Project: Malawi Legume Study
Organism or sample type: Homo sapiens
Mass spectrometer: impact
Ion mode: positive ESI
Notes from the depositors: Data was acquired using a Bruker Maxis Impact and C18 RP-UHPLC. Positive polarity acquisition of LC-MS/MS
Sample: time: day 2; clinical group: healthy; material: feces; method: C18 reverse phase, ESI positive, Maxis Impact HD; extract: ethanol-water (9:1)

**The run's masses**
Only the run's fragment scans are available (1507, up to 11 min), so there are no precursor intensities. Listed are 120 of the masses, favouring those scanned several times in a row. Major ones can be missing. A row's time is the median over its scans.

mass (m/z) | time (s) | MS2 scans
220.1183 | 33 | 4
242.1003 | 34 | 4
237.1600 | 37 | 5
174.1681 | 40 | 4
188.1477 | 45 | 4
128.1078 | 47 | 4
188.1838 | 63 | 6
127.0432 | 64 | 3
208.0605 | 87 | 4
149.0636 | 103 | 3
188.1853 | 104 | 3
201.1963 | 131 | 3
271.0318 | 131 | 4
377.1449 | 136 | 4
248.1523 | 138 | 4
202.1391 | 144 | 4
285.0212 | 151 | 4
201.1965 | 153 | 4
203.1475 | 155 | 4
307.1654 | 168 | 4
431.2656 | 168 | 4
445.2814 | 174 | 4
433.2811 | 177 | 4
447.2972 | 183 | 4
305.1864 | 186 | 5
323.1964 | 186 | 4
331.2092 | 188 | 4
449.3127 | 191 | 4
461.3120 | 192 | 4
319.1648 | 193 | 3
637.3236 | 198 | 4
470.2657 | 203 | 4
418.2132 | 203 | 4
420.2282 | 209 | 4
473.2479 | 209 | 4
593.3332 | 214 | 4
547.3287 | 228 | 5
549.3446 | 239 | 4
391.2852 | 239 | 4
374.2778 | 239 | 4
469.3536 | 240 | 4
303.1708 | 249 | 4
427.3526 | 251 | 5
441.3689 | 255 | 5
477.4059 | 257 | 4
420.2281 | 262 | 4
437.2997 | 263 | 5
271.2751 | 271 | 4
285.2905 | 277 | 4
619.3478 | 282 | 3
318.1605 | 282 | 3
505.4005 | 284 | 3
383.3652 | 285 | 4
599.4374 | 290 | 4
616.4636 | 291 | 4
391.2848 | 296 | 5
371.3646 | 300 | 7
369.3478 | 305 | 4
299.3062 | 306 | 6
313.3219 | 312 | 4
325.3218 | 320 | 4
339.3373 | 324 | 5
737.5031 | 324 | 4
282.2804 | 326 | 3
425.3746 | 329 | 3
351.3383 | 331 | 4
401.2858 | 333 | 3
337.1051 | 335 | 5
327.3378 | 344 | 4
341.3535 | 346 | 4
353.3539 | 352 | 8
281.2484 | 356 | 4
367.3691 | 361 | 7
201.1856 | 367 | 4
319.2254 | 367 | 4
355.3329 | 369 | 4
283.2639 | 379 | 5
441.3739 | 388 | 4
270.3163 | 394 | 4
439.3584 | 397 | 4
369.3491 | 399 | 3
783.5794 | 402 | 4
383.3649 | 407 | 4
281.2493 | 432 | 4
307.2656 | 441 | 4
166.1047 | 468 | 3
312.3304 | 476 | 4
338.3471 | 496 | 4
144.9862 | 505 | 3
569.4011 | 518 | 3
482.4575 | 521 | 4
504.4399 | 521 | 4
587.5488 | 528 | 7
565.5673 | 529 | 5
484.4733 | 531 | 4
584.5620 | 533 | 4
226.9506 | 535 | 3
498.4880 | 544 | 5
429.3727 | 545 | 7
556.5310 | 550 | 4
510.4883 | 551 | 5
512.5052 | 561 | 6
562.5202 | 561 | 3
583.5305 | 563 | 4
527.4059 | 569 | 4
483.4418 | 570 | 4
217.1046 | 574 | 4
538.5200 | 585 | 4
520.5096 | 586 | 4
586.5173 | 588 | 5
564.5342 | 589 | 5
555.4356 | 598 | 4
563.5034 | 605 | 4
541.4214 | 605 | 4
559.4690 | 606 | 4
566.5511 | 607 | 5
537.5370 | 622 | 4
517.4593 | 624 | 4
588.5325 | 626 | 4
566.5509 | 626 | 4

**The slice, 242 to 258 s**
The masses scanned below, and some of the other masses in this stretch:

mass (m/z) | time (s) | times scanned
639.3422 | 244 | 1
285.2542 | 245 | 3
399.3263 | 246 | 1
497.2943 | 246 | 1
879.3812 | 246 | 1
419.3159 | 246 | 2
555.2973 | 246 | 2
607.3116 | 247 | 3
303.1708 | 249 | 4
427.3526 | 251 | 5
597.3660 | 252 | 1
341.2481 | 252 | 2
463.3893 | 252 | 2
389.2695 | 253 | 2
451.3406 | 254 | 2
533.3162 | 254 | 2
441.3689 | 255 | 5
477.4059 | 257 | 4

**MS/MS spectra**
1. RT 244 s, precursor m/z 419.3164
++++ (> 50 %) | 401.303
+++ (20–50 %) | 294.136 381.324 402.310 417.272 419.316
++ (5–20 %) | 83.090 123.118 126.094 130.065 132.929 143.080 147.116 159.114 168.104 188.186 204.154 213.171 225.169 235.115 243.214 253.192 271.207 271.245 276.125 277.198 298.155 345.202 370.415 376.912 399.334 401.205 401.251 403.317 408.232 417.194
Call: Tentative composition C26H43O4+. Some main peaks are unassigned, so the spectrum may be mixed.

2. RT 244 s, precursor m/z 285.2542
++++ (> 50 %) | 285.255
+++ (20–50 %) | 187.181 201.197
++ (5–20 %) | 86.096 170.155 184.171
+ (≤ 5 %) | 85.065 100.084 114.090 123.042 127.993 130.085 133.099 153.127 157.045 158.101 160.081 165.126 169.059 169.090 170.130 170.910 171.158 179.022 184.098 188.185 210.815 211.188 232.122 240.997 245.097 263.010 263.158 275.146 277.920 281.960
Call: Ion C16H33N2O2+, likely [M+H]+ of C16H32N2O2; structure open. Estimated probability 0.80.
Annotated peaks:
  85.065 = C5H9O+
  86.096 = C5H12N+
  170.155 = C10H20NO+
  184.171 = C11H22NO+
  187.181 = C10H23N2O+ (loss of C6H10O)
  201.197 = C11H25N2O+ (loss of C5H8O)
  285.255 = C16H33N2O2+ (precursor)

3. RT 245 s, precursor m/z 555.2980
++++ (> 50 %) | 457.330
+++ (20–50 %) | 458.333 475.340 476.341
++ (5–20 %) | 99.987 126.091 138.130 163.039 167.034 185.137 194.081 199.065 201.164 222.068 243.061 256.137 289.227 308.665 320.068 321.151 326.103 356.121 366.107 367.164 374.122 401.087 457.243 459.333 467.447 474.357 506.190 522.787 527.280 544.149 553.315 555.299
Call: Ion C27H48NaO8S+, likely [M+Na]+ of C27H48O8S; structure open.

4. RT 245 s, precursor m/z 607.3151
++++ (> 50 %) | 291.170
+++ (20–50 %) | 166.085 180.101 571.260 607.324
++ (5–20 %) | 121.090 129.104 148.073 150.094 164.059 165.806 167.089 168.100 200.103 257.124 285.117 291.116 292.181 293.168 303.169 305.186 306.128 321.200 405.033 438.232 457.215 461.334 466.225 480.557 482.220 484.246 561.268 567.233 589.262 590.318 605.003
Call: Tentative composition C33H43N4O7+. A better scan would help confirm this. Estimated probability 0.80.
Annotated peaks:
  148.073 = C4H10N3O3+
  166.085 = C7H10N4O+•
  168.100 = C7H12N4O+•
  180.101 = C8H12N4O+•
  200.103 = C8H14N3O3+
  257.124 = C10H17N4O4+
  291.170 = C16H23N2O3+
  292.181 = C19H22N3+
  305.186 = C17H25N2O3+
  306.128 = C23H16N+
  457.215 = C28H29N2O4+
  466.225 = C27H32NO6+
  482.220 = C27H32NO7+
  484.246 = C26H34N3O6+

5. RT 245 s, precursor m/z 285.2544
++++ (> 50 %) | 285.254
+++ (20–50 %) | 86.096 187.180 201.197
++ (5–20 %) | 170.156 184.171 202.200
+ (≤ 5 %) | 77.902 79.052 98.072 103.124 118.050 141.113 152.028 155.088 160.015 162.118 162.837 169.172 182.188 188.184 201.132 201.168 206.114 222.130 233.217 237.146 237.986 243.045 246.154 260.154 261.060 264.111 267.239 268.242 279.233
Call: Ion C16H33N2O2+, likely [M+H]+ of C16H32N2O2; structure open. A better scan would help confirm this. Estimated probability 0.74.
Annotated peaks:
  86.096 = C5H12N+
  184.171 = C11H22NO+
  187.180 = C10H23N2O+ (loss of C6H10O)
  201.197 = C11H25N2O+ (loss of C5H8O)
  285.254 = C16H33N2O2+ (precursor)

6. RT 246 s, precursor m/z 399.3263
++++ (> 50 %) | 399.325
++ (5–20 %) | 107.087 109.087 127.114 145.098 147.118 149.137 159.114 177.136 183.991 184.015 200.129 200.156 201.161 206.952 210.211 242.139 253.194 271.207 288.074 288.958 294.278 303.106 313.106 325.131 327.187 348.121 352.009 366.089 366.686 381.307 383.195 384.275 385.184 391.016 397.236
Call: Tentative composition C27H43O2+. A better scan would help confirm this.

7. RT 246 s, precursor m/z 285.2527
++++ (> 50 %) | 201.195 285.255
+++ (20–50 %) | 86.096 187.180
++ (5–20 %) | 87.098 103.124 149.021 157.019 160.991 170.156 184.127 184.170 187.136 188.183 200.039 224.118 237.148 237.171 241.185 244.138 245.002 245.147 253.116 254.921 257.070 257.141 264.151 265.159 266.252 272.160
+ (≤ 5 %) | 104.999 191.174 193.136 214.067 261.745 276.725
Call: Ion C16H33N2O2+, likely [M+H]+ of C16H32N2O2; structure open. A better scan would help confirm this. Estimated probability 0.74.
Annotated peaks:
  86.096 = C5H12N+
  103.124 = C5H15N2+
  184.170 = C11H22NO+
  187.180 = C10H23N2O+ (loss of C6H10O)
  201.195 = C11H25N2O+ (loss of C5H8O)
  285.255 = C16H33N2O2+ (precursor)

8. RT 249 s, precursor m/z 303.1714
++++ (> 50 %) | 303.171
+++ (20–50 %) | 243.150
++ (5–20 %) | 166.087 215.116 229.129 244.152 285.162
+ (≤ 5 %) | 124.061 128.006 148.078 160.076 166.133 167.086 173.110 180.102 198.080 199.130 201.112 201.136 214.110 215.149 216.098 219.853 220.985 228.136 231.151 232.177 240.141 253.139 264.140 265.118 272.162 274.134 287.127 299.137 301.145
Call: Tentative composition C17H23N2O3+. Estimated probability 0.65.
Annotated peaks:
  160.076 = C10H10NO+
  166.087 = C9H12NO2+
  167.086 = C13H11+
  180.102 = C10H14NO2+
  231.151 = C14H19N2O+ (loss of C3H4O2)
  243.150 = C15H19N2O+ (loss of C2H4O2)
  303.171 = C17H23N2O3+ (precursor)

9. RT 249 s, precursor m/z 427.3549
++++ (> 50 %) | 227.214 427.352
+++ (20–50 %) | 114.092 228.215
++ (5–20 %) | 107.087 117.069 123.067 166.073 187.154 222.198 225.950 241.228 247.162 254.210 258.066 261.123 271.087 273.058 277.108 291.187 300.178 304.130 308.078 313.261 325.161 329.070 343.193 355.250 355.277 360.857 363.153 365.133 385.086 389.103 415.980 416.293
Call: By mass alone: 114.092 C6H12NO+, 107.087 C8H11+.

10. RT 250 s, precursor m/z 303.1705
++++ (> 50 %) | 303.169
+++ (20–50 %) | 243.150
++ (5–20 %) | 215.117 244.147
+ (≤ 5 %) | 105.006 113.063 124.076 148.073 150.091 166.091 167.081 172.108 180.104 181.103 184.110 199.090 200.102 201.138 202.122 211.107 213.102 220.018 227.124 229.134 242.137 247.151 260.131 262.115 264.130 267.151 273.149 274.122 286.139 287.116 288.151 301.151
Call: Ion C17H23N2O3+, likely [M+H]+ of C17H22N2O3; structure open. Estimated probability 0.76.
Annotated peaks:
  124.076 = C7H10NO+
  150.091 = C9H12NO+
  167.081 = C8H11N2O2+
  201.138 = C13H17N2+
  202.122 = C13H16NO+
  211.107 = C10H15N2O3+ (loss of C7H8)
  213.102 = C13H13N2O+ (loss of C4H10O2)
  215.117 = C13H15N2O+ (loss of C4H8O2)
  229.134 = C14H17N2O+ (loss of C3H6O2)
  243.150 = C15H19N2O+ (loss of C2H4O2)
  244.147 = C16H20O2+•
  267.151 = C17H19N2O+ (loss of 2 H2O)
  303.169 = C17H23N2O3+ (precursor)

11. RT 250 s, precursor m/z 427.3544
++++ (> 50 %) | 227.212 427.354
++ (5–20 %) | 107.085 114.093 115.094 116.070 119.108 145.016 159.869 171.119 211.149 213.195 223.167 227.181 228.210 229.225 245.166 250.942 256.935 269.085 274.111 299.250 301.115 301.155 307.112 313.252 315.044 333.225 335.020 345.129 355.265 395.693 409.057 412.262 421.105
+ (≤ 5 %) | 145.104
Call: By mass alone: 119.108 C6H15O2+, 107.085 C8H11+. Formula candidates: C24H47N2O4+ 0.17.

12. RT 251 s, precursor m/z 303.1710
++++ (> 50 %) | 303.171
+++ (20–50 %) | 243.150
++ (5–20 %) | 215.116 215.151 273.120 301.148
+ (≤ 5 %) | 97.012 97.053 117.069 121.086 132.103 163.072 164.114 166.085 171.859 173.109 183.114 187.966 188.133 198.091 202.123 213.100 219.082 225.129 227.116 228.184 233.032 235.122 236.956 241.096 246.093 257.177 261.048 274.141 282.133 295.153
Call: Ion C17H23N2O3+, likely [M+H]+ of C17H22N2O3; structure open.

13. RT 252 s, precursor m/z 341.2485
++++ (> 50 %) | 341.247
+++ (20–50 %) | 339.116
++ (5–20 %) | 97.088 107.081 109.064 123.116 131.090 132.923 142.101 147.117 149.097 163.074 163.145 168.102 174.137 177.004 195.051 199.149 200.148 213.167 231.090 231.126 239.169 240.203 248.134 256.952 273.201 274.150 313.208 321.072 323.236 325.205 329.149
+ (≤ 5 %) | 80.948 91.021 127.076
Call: Tentative composition C23H33O2+.

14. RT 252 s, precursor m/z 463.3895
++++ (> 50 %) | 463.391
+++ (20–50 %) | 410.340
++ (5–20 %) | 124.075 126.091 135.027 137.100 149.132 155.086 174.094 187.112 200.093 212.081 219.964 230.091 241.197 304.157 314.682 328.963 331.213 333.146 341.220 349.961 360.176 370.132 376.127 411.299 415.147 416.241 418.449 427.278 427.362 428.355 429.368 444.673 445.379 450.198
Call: Tentative composition C28H51N2O3+. A better scan would help confirm this.

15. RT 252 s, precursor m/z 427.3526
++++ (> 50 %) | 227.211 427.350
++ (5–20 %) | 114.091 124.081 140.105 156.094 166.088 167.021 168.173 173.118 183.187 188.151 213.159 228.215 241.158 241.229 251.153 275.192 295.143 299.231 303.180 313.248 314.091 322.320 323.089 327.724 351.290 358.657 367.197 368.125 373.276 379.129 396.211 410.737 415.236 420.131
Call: By mass alone: 173.118 C9H17O3+. Formula candidates: C24H47N2O4+ 0.10.

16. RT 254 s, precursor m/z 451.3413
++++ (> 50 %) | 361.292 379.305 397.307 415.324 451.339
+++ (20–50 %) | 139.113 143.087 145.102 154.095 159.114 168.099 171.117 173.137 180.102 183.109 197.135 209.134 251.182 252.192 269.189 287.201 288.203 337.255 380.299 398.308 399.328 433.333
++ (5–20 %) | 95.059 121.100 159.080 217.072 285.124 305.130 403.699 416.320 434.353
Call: Ion formula C27H47O5+; adduct and structure open.

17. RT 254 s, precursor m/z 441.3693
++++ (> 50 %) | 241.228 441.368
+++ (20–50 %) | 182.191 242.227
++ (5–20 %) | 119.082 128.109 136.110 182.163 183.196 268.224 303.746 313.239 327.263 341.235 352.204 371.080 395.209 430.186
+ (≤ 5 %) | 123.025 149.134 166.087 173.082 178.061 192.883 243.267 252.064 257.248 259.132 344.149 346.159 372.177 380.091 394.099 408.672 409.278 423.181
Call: Formula candidates: C25H49N2O4+ 0.28.

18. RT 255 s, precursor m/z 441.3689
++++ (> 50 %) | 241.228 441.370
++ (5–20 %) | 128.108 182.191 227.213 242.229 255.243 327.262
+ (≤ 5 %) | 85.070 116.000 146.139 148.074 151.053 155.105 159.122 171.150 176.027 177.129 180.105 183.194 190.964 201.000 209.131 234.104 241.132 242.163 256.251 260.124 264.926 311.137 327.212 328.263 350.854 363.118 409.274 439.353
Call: Formula candidates: C25H49N2O4+ 0.49.

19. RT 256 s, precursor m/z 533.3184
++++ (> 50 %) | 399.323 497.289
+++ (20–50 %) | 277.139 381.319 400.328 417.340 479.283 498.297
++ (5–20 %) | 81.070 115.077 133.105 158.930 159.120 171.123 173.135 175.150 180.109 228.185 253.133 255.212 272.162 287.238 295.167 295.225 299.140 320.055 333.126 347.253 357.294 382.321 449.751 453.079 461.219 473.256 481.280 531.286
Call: Tentative composition C27H49O8S+. A better scan would help confirm this.

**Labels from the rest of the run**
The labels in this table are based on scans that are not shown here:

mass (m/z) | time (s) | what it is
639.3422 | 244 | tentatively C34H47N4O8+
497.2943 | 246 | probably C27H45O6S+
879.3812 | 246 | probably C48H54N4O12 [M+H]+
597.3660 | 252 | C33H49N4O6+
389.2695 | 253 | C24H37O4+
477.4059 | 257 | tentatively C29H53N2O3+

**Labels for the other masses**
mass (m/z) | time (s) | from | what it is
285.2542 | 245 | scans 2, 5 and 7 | probably C16H32N2O2 [M+H]+
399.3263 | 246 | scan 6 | tentatively C27H43O2+
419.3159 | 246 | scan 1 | tentatively C26H43O4+ (the spectrum may be mixed)
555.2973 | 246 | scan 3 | probably C27H48O8S [M+Na]+
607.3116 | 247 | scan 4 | tentatively C33H43N4O7+
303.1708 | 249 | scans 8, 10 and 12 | probably C17H22N2O3 [M+H]+
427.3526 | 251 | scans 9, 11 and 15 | unknown
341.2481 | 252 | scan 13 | tentatively C23H33O2+
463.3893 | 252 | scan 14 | tentatively C28H51N2O3+
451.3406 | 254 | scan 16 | probably C27H47O5+
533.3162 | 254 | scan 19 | tentatively C27H49O8S+
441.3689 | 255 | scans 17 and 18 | unknown